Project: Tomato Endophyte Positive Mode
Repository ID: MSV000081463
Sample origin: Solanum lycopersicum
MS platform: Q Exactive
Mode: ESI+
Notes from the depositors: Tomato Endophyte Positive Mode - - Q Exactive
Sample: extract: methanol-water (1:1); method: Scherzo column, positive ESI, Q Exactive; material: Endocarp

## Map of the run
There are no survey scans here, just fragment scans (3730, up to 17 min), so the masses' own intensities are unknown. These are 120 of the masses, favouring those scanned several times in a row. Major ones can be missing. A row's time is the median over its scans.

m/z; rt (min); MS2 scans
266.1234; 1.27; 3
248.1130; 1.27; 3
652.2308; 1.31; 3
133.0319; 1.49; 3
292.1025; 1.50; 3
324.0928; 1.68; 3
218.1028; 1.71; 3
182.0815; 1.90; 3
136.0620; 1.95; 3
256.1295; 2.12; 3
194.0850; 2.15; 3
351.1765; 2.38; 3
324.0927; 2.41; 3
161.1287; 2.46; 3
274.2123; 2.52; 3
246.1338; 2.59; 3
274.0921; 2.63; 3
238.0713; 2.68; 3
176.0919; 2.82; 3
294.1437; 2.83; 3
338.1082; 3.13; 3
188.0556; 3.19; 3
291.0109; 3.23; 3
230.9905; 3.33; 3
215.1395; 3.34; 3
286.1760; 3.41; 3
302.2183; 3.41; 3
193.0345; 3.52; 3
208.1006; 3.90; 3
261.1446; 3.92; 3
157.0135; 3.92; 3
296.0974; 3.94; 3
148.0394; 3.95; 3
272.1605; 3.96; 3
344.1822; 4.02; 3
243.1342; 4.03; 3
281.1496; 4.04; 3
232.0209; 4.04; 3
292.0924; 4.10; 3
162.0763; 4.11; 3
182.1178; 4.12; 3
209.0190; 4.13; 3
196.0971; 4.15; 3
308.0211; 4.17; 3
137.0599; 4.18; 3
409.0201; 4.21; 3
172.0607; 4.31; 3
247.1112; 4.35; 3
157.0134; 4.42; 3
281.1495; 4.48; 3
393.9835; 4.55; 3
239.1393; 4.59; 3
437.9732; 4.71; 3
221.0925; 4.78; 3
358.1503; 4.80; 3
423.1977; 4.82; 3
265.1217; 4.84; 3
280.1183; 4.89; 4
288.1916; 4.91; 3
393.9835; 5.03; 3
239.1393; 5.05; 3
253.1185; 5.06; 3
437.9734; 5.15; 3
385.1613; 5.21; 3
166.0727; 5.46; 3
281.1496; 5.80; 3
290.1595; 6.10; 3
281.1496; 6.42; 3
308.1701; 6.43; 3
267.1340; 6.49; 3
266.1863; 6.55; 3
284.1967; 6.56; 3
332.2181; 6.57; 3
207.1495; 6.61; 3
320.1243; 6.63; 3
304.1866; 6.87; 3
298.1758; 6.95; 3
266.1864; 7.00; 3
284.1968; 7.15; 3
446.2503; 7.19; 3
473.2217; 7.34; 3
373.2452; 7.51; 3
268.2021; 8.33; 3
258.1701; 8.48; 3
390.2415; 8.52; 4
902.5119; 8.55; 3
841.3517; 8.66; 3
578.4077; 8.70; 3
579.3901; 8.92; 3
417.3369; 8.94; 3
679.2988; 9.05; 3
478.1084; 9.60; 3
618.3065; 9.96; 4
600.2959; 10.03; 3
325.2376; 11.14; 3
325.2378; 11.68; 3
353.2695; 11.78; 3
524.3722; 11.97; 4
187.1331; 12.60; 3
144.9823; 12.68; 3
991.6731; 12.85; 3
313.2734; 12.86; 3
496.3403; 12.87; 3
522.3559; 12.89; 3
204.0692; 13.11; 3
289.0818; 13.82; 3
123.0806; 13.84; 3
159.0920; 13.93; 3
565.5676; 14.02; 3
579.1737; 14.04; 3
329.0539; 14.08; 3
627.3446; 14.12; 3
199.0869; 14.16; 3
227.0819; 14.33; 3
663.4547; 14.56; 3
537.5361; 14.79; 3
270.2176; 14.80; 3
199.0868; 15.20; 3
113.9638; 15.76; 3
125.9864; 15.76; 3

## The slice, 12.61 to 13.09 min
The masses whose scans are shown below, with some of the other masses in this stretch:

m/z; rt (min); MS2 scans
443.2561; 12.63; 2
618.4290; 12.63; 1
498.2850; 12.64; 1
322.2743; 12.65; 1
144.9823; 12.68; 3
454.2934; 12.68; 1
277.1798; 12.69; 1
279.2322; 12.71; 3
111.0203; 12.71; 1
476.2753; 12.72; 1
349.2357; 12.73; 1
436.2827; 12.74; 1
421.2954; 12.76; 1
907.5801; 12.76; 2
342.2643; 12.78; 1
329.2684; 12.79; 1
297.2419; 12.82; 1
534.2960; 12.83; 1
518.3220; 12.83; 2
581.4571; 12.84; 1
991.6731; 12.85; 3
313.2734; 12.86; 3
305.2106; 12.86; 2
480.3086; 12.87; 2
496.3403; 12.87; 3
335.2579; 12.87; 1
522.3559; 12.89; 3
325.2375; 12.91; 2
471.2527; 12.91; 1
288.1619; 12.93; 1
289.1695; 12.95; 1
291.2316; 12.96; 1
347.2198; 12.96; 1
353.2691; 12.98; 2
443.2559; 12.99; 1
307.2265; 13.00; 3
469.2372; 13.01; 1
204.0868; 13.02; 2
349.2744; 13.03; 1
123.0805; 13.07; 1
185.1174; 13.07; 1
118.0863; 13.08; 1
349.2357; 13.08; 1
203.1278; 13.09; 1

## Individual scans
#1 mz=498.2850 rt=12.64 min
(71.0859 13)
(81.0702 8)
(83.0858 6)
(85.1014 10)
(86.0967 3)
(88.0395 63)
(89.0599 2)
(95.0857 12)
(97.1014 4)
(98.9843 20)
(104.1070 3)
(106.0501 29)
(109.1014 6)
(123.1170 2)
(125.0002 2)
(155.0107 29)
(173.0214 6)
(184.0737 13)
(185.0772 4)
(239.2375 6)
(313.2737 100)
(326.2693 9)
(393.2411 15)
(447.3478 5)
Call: Tentatively the lipid LPS 16:0 (C22H44NO9P, [M+H]+).
Fragment ions: m/z 71.0859 C5H11+; m/z 81.0702 C6H9+; m/z 83.0858 C6H11+; m/z 85.1014 C6H13+; m/z 88.0395 C3H6NO2+; m/z 95.0857 C7H11+; m/z 98.9843 H4O4P+; m/z 106.0501 C3H8NO3+; m/z 109.1014 C8H13+; m/z 155.0107 C3H8O5P+; m/z 173.0214 C3H10O6P+; m/z 184.0737 C5H15NO4P+; m/z 239.2375 C16H31O+; m/z 313.2737 C19H37O3+ (C3H8NO6P lost); m/z 326.2693 C19H36NO3+ (C3H9O6P lost); m/z 393.2411 C19H38O6P+ (C3H7NO3 lost)

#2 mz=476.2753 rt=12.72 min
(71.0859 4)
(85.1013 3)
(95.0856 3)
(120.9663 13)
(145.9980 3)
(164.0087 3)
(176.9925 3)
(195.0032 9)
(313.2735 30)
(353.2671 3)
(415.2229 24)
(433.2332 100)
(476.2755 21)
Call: C21H44NO7P, seen as [M+Na]+: LPE 16:0. The spectrum gives chain length, not branching or attachment site.
Fragment ions: m/z 71.0859 C5H11+; m/z 85.1013 C6H13+; m/z 95.0856 C7H11+; m/z 145.9980 C2H6NNaO3P+; m/z 164.0087 C2H8NNaO4P+; m/z 176.9925 C3H7NaO5P+; m/z 195.0032 C3H9NaO6P+; m/z 313.2735 C19H37O3+ (C2H7NNaO4P lost); m/z 353.2671 C19H38NaO4+ (C2H6NO3P lost); m/z 415.2229 C19H37NaO6P+ (C2H7NO lost); m/z 433.2332 C19H39NaO7P+ (C2H5N lost); m/z 476.2755 C21H44NNaO7P+ precursor

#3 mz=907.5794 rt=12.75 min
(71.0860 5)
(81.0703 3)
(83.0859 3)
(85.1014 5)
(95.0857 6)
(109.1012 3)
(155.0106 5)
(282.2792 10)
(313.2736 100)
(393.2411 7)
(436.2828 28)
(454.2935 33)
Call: Comes out with scan 2, and the two masses fit one molecule, C21H44NO7P, as [M+Na]+ there and [2M+H]+ here. So this ion is probably C42H89N2O14P2+.
Fragment ions: m/z 71.0860 C5H11+; m/z 85.1014 C6H13+; m/z 95.0857 C7H11+; m/z 155.0106 C3H8O5P+; m/z 282.2792 C18H36NO+; m/z 313.2736 C19H37O3+; m/z 393.2411 C19H38O6P+; m/z 436.2828 C21H43NO6P+; m/z 454.2935 C21H45NO7P+

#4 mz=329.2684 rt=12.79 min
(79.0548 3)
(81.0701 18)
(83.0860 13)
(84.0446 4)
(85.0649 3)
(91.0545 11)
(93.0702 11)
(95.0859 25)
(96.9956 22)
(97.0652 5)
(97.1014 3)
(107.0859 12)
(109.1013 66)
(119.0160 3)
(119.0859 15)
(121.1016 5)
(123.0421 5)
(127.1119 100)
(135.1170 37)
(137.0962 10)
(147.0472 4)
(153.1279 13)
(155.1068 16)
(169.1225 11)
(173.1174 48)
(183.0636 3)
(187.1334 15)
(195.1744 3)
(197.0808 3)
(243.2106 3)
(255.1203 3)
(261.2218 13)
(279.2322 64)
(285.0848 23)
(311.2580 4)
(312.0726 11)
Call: Ion C19H37O4+, likely [M+H]+ of C19H36O4; structure open.
Fragment ions: m/z 81.0701 C6H9+; m/z 83.0860 C6H11+; m/z 91.0545 C7H7+; m/z 93.0702 C7H9+; m/z 95.0859 C7H11+; m/z 97.0652 C6H9O+; m/z 107.0859 C8H11+; m/z 109.1013 C8H13+; m/z 119.0859 C9H11+; m/z 121.1016 C9H13+; m/z 127.1119 C8H15O+; m/z 135.1170 C10H15+; m/z 137.0962 C9H13O+; m/z 153.1279 C10H17O+ (C9H20O3 lost); m/z 155.1068 C9H15O2+ (C10H22O2 lost); m/z 169.1225 C10H17O2+ (C9H20O2 lost); m/z 173.1174 C9H17O3+ (C10H20O lost); m/z 187.1334 C10H19O3+ (C9H18O lost); m/z 261.2218 C18H29O+; m/z 279.2322 C18H31O2+

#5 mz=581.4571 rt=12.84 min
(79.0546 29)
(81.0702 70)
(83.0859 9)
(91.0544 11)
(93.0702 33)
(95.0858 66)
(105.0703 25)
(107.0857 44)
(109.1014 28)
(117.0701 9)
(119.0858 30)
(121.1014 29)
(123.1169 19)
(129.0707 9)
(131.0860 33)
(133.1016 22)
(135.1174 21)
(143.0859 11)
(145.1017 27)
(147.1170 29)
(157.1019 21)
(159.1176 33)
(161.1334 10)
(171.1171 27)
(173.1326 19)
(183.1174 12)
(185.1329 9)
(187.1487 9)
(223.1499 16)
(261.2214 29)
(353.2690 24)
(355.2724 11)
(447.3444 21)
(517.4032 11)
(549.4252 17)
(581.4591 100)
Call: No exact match. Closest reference: DG 36:6 ([M+H-H2O]+ 595.4721), shifted by -14.0157 (-CH2). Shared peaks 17, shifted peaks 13. Ion formula C38H61O4+. The scaffold is a hypothesis.
Fragment ions: m/z 79.0546 C6H7+; m/z 81.0702 C6H9+; m/z 83.0859 C6H11+; m/z 91.0544 C7H7+; m/z 93.0702 C7H9+; m/z 95.0858 C7H11+; m/z 105.0703 C8H9+; m/z 107.0857 C8H11+; m/z 109.1014 C8H13+; m/z 117.0701 C9H9+; m/z 119.0858 C9H11+; m/z 121.1014 C9H13+; m/z 123.1169 C9H15+; m/z 129.0707 C10H9+; m/z 131.0860 C10H11+; m/z 133.1016 C10H13+; m/z 135.1174 C10H15+; m/z 143.0859 C11H11+; m/z 145.1017 C11H13+; m/z 147.1170 C11H15+; m/z 157.1019 C12H13+; m/z 159.1176 C12H15+; m/z 161.1334 C12H17+; m/z 171.1171 C13H15+; m/z 173.1326 C13H17+; m/z 183.1174 C14H15+; m/z 185.1329 C14H17+; m/z 187.1487 C14H19+; m/z 261.2214 C18H29O+; m/z 581.4591 C38H61O4+ precursor

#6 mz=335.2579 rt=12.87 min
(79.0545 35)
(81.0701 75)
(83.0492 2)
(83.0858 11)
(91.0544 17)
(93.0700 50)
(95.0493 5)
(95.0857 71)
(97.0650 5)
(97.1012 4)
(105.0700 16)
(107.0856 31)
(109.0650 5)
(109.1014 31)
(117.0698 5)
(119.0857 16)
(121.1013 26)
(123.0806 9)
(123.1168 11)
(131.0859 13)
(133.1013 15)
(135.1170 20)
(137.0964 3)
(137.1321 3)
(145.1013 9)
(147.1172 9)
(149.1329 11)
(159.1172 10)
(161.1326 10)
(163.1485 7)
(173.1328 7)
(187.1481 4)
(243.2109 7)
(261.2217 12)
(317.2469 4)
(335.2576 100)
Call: Composition C21H35O3+; not identified further.
Fragment ions: m/z 79.0545 C6H7+; m/z 81.0701 C6H9+; m/z 83.0858 C6H11+; m/z 91.0544 C7H7+; m/z 93.0700 C7H9+; m/z 95.0493 C6H7O+; m/z 95.0857 C7H11+; m/z 97.0650 C6H9O+; m/z 97.1012 C7H13+; m/z 105.0700 C8H9+; m/z 107.0856 C8H11+; m/z 109.0650 C7H9O+; m/z 109.1014 C8H13+; m/z 117.0698 C9H9+; m/z 119.0857 C9H11+; m/z 121.1013 C9H13+; m/z 123.0806 C8H11O+; m/z 123.1168 C9H15+; m/z 131.0859 C10H11+; m/z 133.1013 C10H13+; m/z 135.1170 C10H15+; m/z 145.1013 C11H13+ (C10H22O3 lost); m/z 147.1172 C11H15+ (C10H20O3 lost); m/z 149.1329 C11H17+ (C10H18O3 lost); m/z 159.1172 C12H15+ (C9H20O3 lost); m/z 161.1326 C12H17+ (C9H18O3 lost); m/z 163.1485 C12H19+ (C9H16O3 lost); m/z 173.1328 C13H17+ (C8H18O3 lost); m/z 187.1481 C14H19+ (C7H16O3 lost); m/z 243.2109 C18H27+ (C3H8O3 lost); m/z 261.2217 C18H29O+ (C3H6O2 lost); m/z 317.2469 C21H33O2+ (H2O lost); m/z 335.2576 C21H35O3+ precursor

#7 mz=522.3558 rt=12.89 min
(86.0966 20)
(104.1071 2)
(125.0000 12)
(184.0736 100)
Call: Composition C26H53NO7P+; not identified further. Class: Glycerophospholipids.
Fragment ions: m/z 86.0966 C5H12N+; m/z 125.0000 C2H6O4P+; m/z 184.0736 C5H15NO4P+

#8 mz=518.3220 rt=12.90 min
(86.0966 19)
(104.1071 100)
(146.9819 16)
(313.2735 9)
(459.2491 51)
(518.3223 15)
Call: C24H50NO7P, seen as [M+Na]+: LPC 16:0. The spectrum gives chain length, not branching or attachment site. Belongs to lysophosphatidylcholine.
Fragment ions: m/z 86.0966 C5H12N+; m/z 104.1071 C5H14NO+; m/z 146.9819 C2H5NaO4P+; m/z 313.2735 C19H37O3+; m/z 459.2491 C21H41NaO7P+ (C3H9N lost); m/z 518.3223 C24H50NNaO7P+ precursor

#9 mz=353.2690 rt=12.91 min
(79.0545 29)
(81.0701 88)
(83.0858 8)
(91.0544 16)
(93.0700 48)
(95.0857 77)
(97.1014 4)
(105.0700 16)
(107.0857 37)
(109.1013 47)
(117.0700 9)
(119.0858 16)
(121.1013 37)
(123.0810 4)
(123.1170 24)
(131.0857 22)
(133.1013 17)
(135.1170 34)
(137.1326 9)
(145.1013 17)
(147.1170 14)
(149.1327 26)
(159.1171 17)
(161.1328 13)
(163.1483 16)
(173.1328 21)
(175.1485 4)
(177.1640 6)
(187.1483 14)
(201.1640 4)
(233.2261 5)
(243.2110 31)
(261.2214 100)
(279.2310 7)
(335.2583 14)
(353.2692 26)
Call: Composition C21H37O4+; not identified further. Class: Fatty Acyls.
Fragment ions: m/z 79.0545 C6H7+; m/z 81.0701 C6H9+; m/z 83.0858 C6H11+; m/z 91.0544 C7H7+; m/z 93.0700 C7H9+; m/z 95.0857 C7H11+; m/z 105.0700 C8H9+; m/z 107.0857 C8H11+; m/z 109.1013 C8H13+; m/z 117.0700 C9H9+; m/z 119.0858 C9H11+; m/z 121.1013 C9H13+; m/z 123.0810 C8H11O+; m/z 123.1170 C9H15+; m/z 131.0857 C10H11+; m/z 133.1013 C10H13+; m/z 135.1170 C10H15+; m/z 137.1326 C10H17+; m/z 145.1013 C11H13+; m/z 147.1170 C11H15+; m/z 149.1327 C11H17+; m/z 159.1171 C12H15+; m/z 161.1328 C12H17+ (C9H20O4 lost); m/z 163.1483 C12H19+ (C9H18O4 lost); m/z 173.1328 C13H17+; m/z 175.1485 C13H19+ (C8H18O4 lost); m/z 177.1640 C13H21+ (C8H16O4 lost); m/z 187.1483 C14H19+; m/z 233.2261 C17H29+ (C4H8O4 lost); m/z 243.2110 C18H27+; m/z 261.2214 C18H29O+ (C3H8O3 lost); m/z 335.2583 C21H35O3+ (H2O lost); m/z 353.2692 C21H37O4+ precursor

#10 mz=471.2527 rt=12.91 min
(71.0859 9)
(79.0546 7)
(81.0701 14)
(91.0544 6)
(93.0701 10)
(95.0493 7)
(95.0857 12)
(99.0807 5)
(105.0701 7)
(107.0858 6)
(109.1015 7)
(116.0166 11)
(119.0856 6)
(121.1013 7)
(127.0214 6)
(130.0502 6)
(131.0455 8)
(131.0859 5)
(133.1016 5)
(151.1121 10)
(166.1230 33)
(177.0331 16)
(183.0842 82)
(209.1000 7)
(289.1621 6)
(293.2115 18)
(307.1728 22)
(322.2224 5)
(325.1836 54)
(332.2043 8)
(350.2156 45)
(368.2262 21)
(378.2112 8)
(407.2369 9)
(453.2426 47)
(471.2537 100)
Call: Composition C23H39N2O6S+; not identified further.
Fragment ions: m/z 71.0859 C5H11+; m/z 79.0546 C6H7+; m/z 81.0701 C6H9+; m/z 91.0544 C7H7+; m/z 93.0701 C7H9+; m/z 95.0493 C6H7O+; m/z 95.0857 C7H11+; m/z 99.0807 C6H11O+; m/z 105.0701 C8H9+; m/z 107.0858 C8H11+; m/z 109.1015 C8H13+; m/z 116.0166 C4H6NOS+; m/z 119.0856 C9H11+; m/z 121.1013 C9H13+; m/z 127.0214 C6H7OS+; m/z 130.0502 C5H8NO3+; m/z 131.0455 C4H7N2O3+; m/z 131.0859 C10H11+; m/z 133.1016 C10H13+; m/z 151.1121 C10H15O+; m/z 166.1230 C10H16NO+; m/z 183.0842 C10H15OS+; m/z 209.1000 C12H17OS+; m/z 289.1621 C18H25OS+ (C5H14N2O5 lost); m/z 293.2115 C18H29O3+ (C5H10N2O3S lost); m/z 307.1728 C18H27O2S+ (C5H12N2O4 lost); m/z 322.2224 C15H32NO6+ (C8H7NS lost); m/z 325.1836 C18H29O3S+ (C5H10N2O3 lost); m/z 332.2043 C20H30NOS+ (C3H9NO5 lost); m/z 350.2156 C20H32NO2S+ (C3H7NO4 lost); m/z 368.2262 C20H34NO3S+ (C3H5NO3 lost); m/z 378.2112 C21H32NO3S+ (C2H7NO3 lost); m/z 407.2369 C22H35N2O3S+ (CH2O2 + H2O lost); m/z 453.2426 C23H37N2O5S+ (H2O lost); m/z 471.2537 C23H39N2O6S+ precursor

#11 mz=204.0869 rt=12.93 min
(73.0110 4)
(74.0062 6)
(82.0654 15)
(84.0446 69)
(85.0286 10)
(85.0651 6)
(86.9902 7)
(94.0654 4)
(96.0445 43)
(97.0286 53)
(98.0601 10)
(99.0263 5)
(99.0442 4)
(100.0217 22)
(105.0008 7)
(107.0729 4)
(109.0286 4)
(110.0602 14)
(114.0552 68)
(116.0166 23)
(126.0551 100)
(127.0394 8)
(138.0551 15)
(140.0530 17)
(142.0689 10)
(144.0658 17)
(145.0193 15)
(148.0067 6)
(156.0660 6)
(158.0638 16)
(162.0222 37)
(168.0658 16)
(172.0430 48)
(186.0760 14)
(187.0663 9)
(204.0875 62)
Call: Composition C8H14NO5+; not identified further.
Fragment ions: m/z 82.0654 C5H8N+ (C3H6O5 lost); m/z 84.0446 C4H6NO+ (C4H8O4 lost); m/z 85.0286 C4H5O2+ (C4H9NO3 lost); m/z 85.0651 C5H9O+ (C3H5NO4 lost); m/z 96.0445 C5H6NO+ (C3H8O4 lost); m/z 97.0286 C5H5O2+ (C3H9NO3 lost); m/z 98.0601 C5H8NO+ (C3H6O4 lost); m/z 99.0442 C5H7O2+ (C3H7NO3 lost); m/z 109.0286 C6H5O2+; m/z 110.0602 C6H8NO+ (C2H6O4 lost); m/z 114.0552 C5H8NO2+ (C3H6O3 lost); m/z 126.0551 C6H8NO2+ (C2H6O3 lost); m/z 127.0394 C6H7O3+ (C2H7NO2 lost); m/z 138.0551 C7H8NO2+; m/z 144.0658 C6H10NO3+ (C2H4O2 lost); m/z 156.0660 C7H10NO3+ (CH4O2 lost); m/z 168.0658 C8H10NO3+ (2 H2O lost); m/z 186.0760 C8H12NO4+ (H2O lost); m/z 204.0875 C8H14NO5+ precursor
Candidates, with the chance of each: CC1=NC2C(O1)OC(CO)C(O)C2O as [M+H]+ (0.20); N-acetylglucosamine, CC(=O)NC1C(O)OC(CO)C(O)C1O as [M+H-H2O]+ (0.05); other (0.75)

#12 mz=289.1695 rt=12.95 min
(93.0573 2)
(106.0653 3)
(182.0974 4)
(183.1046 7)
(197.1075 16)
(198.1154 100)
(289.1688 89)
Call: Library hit: DTPD; C20H20N2; [M+H]+; Cc1ccccc1Nc1ccc(Nc2ccccc2C)cc1.
Fragment ions: m/z 106.0653 C7H8N+ (*Nc1ccccc1C); m/z 182.0974 C13H12N+ (*c1ccc(Nc2ccccc2C)cc1); m/z 197.1075 C13H13N2+ (*Nc1ccc(Nc2ccccc2C)cc1); m/z 198.1154 C13H14N2+•; m/z 289.1688 C20H21N2+ precursor

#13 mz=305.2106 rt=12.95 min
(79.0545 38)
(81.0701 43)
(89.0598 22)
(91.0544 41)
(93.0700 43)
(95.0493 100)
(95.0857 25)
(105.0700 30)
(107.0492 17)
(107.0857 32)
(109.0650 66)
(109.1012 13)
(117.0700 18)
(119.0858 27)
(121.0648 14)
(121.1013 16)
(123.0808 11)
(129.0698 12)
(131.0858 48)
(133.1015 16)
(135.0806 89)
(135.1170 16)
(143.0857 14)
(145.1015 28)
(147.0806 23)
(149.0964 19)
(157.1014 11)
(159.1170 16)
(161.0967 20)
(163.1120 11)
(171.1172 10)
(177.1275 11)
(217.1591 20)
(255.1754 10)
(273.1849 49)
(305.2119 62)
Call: Composition C19H29O3+; not identified further.
Fragment ions: m/z 79.0545 C6H7+; m/z 81.0701 C6H9+; m/z 91.0544 C7H7+; m/z 93.0700 C7H9+; m/z 95.0493 C6H7O+; m/z 95.0857 C7H11+; m/z 105.0700 C8H9+; m/z 107.0492 C7H7O+ (C12H22O2 lost); m/z 107.0857 C8H11+ (C11H18O3 lost); m/z 109.0650 C7H9O+ (C12H20O2 lost); m/z 109.1012 C8H13+ (C11H16O3 lost); m/z 117.0700 C9H9+ (C10H20O3 lost); m/z 119.0858 C9H11+ (C10H18O3 lost); m/z 121.0648 C8H9O+ (C11H20O2 lost); m/z 121.1013 C9H13+ (C10H16O3 lost); m/z 123.0808 C8H11O+ (C11H18O2 lost); m/z 129.0698 C10H9+ (C9H20O3 lost); m/z 131.0858 C10H11+ (C9H18O3 lost); m/z 133.1015 C10H13+ (C9H16O3 lost); m/z 135.0806 C9H11O+ (C10H18O2 lost); m/z 135.1170 C10H15+ (C9H14O3 lost); m/z 143.0857 C11H11+ (C8H18O3 lost); m/z 145.1015 C11H13+ (C8H16O3 lost); m/z 147.0806 C10H11O+ (C9H18O2 lost); m/z 149.0964 C10H13O+ (C9H16O2 lost); m/z 157.1014 C12H13+ (C7H16O3 lost); m/z 159.1170 C12H15+ (C7H14O3 lost); m/z 161.0967 C11H13O+ (C8H16O2 lost); m/z 163.1120 C11H15O+ (C8H14O2 lost); m/z 171.1172 C13H15+ (C6H14O3 lost); m/z 177.1275 C12H17O+ (C7H12O2 lost); m/z 217.1591 C15H21O+ (C4H8O2 lost); m/z 255.1754 C18H23O+; m/z 273.1849 C18H25O2+ (CH4O lost); m/z 305.2119 C19H29O3+ precursor
Candidates for C19H28O3 [M+H]+, with the chance of each: CCC#CCC1C(=O)C=CC1CCCCCCCC(=O)OC (0.10); methyl 12-hexa-1,3-dienoxydodeca-6,9,11-trienoate, CCC=CC=COC=CC=CCC=CCCCCC(=O)OC (0.04); other (0.86)

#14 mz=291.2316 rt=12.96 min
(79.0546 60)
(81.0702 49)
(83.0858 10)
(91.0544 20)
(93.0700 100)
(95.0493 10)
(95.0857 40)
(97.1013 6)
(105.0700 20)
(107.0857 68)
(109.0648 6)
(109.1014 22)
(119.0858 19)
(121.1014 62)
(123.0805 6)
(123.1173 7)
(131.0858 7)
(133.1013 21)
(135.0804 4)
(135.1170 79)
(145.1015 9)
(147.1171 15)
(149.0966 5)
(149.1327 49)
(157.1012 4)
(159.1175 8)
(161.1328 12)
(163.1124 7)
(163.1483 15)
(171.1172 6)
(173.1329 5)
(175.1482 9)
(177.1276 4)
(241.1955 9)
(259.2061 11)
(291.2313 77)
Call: Composition C19H31O2+; not identified further. Class: Fatty Acyls.
Fragment ions: m/z 79.0546 C6H7+; m/z 81.0702 C6H9+; m/z 83.0858 C6H11+; m/z 91.0544 C7H7+; m/z 93.0700 C7H9+ (C12H22O2 lost); m/z 95.0493 C6H7O+ (C13H24O lost); m/z 95.0857 C7H11+ (C12H20O2 lost); m/z 97.1013 C7H13+ (C12H18O2 lost); m/z 105.0700 C8H9+ (C11H22O2 lost); m/z 107.0857 C8H11+ (C11H20O2 lost); m/z 109.0648 C7H9O+ (C12H22O lost); m/z 109.1014 C8H13+ (C11H18O2 lost); m/z 119.0858 C9H11+ (C10H20O2 lost); m/z 121.1014 C9H13+ (C10H18O2 lost); m/z 123.0805 C8H11O+ (C11H20O lost); m/z 123.1173 C9H15+ (C10H16O2 lost); m/z 131.0858 C10H11+ (C9H20O2 lost); m/z 133.1013 C10H13+ (C9H18O2 lost); m/z 135.0804 C9H11O+ (C10H20O lost); m/z 135.1170 C10H15+ (C9H16O2 lost); m/z 145.1015 C11H13+ (C8H18O2 lost); m/z 147.1171 C11H15+ (C8H16O2 lost); m/z 149.0966 C10H13O+ (C9H18O lost); m/z 149.1327 C11H17+ (C8H14O2 lost); m/z 157.1012 C12H13+; m/z 159.1175 C12H15+ (C7H16O2 lost); m/z 161.1328 C12H17+ (C7H14O2 lost); m/z 163.1124 C11H15O+ (C8H16O lost); m/z 163.1483 C12H19+ (C7H12O2 lost); m/z 173.1329 C13H17+ (C6H14O2 lost); m/z 175.1482 C13H19+ (C6H12O2 lost); m/z 177.1276 C12H17O+ (C7H14O lost); m/z 241.1955 C18H25+; m/z 259.2061 C18H27O+ (CH4O lost); m/z 291.2313 C19H31O2+ precursor

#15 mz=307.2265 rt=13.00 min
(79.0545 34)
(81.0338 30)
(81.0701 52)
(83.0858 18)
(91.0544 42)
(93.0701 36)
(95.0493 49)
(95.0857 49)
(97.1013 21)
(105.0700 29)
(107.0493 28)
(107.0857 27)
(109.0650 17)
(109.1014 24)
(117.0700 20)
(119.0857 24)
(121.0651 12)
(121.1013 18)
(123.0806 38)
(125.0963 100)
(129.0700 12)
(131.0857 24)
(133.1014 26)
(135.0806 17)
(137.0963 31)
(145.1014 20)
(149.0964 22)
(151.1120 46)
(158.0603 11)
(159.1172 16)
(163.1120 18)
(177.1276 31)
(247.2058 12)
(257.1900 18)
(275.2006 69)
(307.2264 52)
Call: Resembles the [M+H-H2O]+ spectrum of FA 18:3;O2 (m/z 293.2111); the precursor differs by +CH2. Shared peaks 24, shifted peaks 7. That gives C19H31O3+. The formula is firmer than the structure.
Fragment ions: m/z 79.0545 C6H7+; m/z 81.0338 C5H5O+; m/z 81.0701 C6H9+; m/z 83.0858 C6H11+; m/z 91.0544 C7H7+; m/z 93.0701 C7H9+; m/z 95.0493 C6H7O+; m/z 95.0857 C7H11+; m/z 97.1013 C7H13+; m/z 105.0700 C8H9+; m/z 107.0493 C7H7O+; m/z 107.0857 C8H11+; m/z 109.0650 C7H9O+ (C12H22O2 lost); m/z 109.1014 C8H13+ (C11H18O3 lost); m/z 117.0700 C9H9+ (C10H22O3 lost); m/z 119.0857 C9H11+ (C10H20O3 lost); m/z 121.0651 C8H9O+ (C11H22O2 lost); m/z 121.1013 C9H13+ (C10H18O3 lost); m/z 123.0806 C8H11O+ (C11H20O2 lost); m/z 125.0963 C8H13O+ (C11H18O2 lost); m/z 131.0857 C10H11+ (C9H20O3 lost); m/z 133.1014 C10H13+ (C9H18O3 lost); m/z 135.0806 C9H11O+ (C10H20O2 lost); m/z 137.0963 C9H13O+ (C10H18O2 lost); m/z 145.1014 C11H13+ (C8H18O3 lost); m/z 149.0964 C10H13O+ (C9H18O2 lost); m/z 151.1120 C10H15O+ (C9H16O2 lost); m/z 159.1172 C12H15+ (C7H16O3 lost); m/z 163.1120 C11H15O+ (C8H16O2 lost); m/z 177.1276 C12H17O+ (C7H14O2 lost); m/z 275.2006 C18H27O2+ (CH4O lost); m/z 307.2264 C19H31O3+ precursor

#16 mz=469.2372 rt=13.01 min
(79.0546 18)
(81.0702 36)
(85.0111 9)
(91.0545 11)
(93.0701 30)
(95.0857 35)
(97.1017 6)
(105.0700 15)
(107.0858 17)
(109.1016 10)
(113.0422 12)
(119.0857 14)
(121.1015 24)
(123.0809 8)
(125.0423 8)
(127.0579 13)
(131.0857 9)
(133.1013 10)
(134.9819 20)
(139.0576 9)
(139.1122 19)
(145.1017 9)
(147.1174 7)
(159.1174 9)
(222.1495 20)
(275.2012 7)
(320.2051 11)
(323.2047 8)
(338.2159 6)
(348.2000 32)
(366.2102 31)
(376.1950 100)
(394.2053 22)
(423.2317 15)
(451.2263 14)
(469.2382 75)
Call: Ion C23H37N2O6S+, likely [M+H]+ of C23H36N2O6S; structure open.
Fragment ions: m/z 79.0546 C6H7+; m/z 81.0702 C6H9+; m/z 85.0111 C4H5S+; m/z 91.0545 C7H7+; m/z 93.0701 C7H9+; m/z 95.0857 C7H11+; m/z 97.1017 C7H13+; m/z 105.0700 C8H9+; m/z 107.0858 C8H11+; m/z 109.1016 C8H13+; m/z 113.0422 C6H9S+; m/z 119.0857 C9H11+; m/z 121.1015 C9H13+; m/z 123.0809 C8H11O+; m/z 125.0423 C7H9S+; m/z 127.0579 C7H11S+; m/z 131.0857 C10H11+; m/z 133.1013 C10H13+; m/z 139.0576 C8H11S+; m/z 139.1122 C9H15O+; m/z 145.1017 C11H13+; m/z 147.1174 C11H15+; m/z 159.1174 C12H15+; m/z 222.1495 C13H20NO2+; m/z 275.2012 C18H27O2+ (C5H10N2O4S lost); m/z 320.2051 C19H30NOS+ (C4H7NO5 lost); m/z 323.2047 C19H31O2S+ (C4H6N2O4 lost); m/z 338.2159 C19H32NO2S+ (C4H5NO4 lost); m/z 348.2000 C20H30NO2S+ (C3H7NO4 lost); m/z 366.2102 C20H32NO3S+ (C3H5NO3 lost); m/z 376.1950 C21H30NO3S+ (C2H7NO3 lost); m/z 394.2053 C21H32NO4S+ (C2H5NO2 lost); m/z 423.2317 C22H35N2O4S+ (CH2O2 lost); m/z 451.2263 C23H35N2O5S+ (H2O lost); m/z 469.2382 C23H37N2O6S+ precursor

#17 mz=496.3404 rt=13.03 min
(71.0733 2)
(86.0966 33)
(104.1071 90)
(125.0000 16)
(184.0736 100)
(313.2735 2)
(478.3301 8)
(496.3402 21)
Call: Elutes with scan 8, and together they fit one molecule, C24H50NO7P, as [M+Na]+ there and [M+H]+ here. LPC 16:0, C24H50NO7P, [M+H]+; lysophosphatidylcholine by its class-specific fragments.
Fragment ions: m/z 86.0966 C5H12N+; m/z 104.1071 C5H14NO+; m/z 125.0000 C2H6O4P+; m/z 184.0736 C5H15NO4P+; m/z 478.3301 C24H49NO6P+ (H2O lost); m/z 496.3402 C24H51NO7P+ precursor

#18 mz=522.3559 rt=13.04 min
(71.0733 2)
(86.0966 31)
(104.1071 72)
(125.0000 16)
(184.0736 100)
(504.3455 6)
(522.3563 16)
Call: Level 3: LPC 18:1 | C26H52NO7P | [M+H]+.
Fragment ions: m/z 86.0966 C5H12N+; m/z 104.1071 C5H14NO+; m/z 125.0000 C2H6O4P+; m/z 184.0736 C5H15NO4P+; m/z 504.3455 C26H51NO6P+ (H2O lost); m/z 522.3563 C26H53NO7P+ precursor

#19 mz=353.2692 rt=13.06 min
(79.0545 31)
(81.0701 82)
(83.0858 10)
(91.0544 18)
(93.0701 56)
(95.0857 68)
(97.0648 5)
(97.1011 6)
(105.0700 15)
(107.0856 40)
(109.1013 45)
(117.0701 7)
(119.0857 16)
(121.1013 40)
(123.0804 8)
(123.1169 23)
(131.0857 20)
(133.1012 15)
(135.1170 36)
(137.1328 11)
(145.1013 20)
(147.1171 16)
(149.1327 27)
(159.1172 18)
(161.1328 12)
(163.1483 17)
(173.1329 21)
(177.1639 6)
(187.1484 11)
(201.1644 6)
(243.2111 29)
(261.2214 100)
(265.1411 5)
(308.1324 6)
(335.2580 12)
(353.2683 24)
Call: Composition C21H37O4+; not identified further. Class: Fatty Acyls.
Fragment ions: m/z 79.0545 C6H7+; m/z 81.0701 C6H9+; m/z 83.0858 C6H11+; m/z 91.0544 C7H7+; m/z 93.0701 C7H9+; m/z 95.0857 C7H11+; m/z 97.0648 C6H9O+; m/z 97.1011 C7H13+; m/z 105.0700 C8H9+; m/z 107.0856 C8H11+; m/z 109.1013 C8H13+; m/z 117.0701 C9H9+; m/z 119.0857 C9H11+; m/z 121.1013 C9H13+; m/z 123.0804 C8H11O+; m/z 123.1169 C9H15+; m/z 131.0857 C10H11+; m/z 133.1012 C10H13+; m/z 135.1170 C10H15+; m/z 137.1328 C10H17+; m/z 145.1013 C11H13+; m/z 147.1171 C11H15+; m/z 149.1327 C11H17+; m/z 159.1172 C12H15+; m/z 161.1328 C12H17+ (C9H20O4 lost); m/z 163.1483 C12H19+ (C9H18O4 lost); m/z 173.1329 C13H17+; m/z 177.1639 C13H21+ (C8H16O4 lost); m/z 187.1484 C14H19+; m/z 243.2111 C18H27+; m/z 261.2214 C18H29O+ (C3H8O3 lost); m/z 335.2580 C21H35O3+ (H2O lost); m/z 353.2683 C21H37O4+ precursor

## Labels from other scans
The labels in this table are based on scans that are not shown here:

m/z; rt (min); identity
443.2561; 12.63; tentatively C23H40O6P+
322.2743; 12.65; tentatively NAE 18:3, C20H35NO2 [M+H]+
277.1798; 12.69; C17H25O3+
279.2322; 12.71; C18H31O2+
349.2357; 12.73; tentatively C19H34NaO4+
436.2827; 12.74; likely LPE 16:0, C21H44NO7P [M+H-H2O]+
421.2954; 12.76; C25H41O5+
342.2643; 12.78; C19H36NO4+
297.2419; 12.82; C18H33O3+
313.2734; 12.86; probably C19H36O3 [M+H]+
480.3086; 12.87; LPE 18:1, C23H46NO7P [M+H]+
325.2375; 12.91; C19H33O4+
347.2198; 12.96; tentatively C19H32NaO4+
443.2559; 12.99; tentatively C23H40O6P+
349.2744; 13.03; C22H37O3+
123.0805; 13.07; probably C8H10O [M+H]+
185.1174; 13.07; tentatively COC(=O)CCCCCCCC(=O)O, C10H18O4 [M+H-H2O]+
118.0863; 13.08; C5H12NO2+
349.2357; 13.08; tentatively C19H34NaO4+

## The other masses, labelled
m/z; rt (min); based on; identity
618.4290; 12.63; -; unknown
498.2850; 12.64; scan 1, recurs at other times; tentatively LPS 16:0, C22H44NO9P [M+H]+ (perhaps background, or a peak's tail)
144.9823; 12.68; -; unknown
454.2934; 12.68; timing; probably [M+H]+ of the molecule that gives 476.2753 (putatively LPE 16:0)
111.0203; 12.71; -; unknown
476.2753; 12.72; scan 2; putatively LPE 16:0, C21H44NO7P [M+Na]+
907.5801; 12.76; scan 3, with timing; probably [2M+H]+ of the molecule that gives 476.2753 (putatively LPE 16:0)
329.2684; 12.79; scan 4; probably C19H36O4 [M+H]+
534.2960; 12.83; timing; probably [M+K]+ of the molecule that gives 496.3403 (LPC 16:0)
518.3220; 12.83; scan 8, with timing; probably [M+Na]+ of the molecule that gives 496.3403 (LPC 16:0)
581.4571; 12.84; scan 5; C38H61O4+
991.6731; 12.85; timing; probably [2M+H]+ of the molecule that gives 496.3403 (LPC 16:0)
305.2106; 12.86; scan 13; C19H29O3+
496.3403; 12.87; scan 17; LPC 16:0, C24H50NO7P [M+H]+
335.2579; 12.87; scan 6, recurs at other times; C21H35O3+ (perhaps background, or a peak's tail)
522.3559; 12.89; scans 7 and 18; LPC 18:1, C26H52NO7P [M+H]+
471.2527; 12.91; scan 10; C23H39N2O6S+
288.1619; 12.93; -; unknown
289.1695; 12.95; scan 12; putatively DTPD, C20H20N2 [M+H]+, usually a lab contaminant
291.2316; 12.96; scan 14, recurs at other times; C19H31O2+ (perhaps background, or a peak's tail)
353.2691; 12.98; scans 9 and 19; C21H37O4+
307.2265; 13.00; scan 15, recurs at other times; C19H31O3+ (perhaps background, or a peak's tail)
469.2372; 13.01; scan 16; probably C23H36N2O6S [M+H]+
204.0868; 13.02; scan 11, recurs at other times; C8H14NO5+ (perhaps background, or a peak's tail)
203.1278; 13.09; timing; probably [M+H]+ of the molecule that gives 185.1174 (tentatively COC(=O)CCCCCCCC(=O)O)

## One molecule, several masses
- At 12.72 min, 3 masses probably come from one molecule, putatively LPE 16:0 (C21H44NO7P): 476.2753 [M+Na]+, 454.2934 [M+H]+ and 907.5801 [2M+H]+.
- At 12.87 min, 4 masses probably come from one molecule, LPC 16:0 (C24H50NO7P): 496.3403 [M+H]+, 518.3220 [M+Na]+, 534.2960 [M+K]+ and 991.6731 [2M+H]+.
- At 13.07 min, 2 masses probably come from one molecule, tentatively COC(=O)CCCCCCCC(=O)O (C10H18O4): 185.1174 [M+H-H2O]+ and 203.1278 [M+H]+.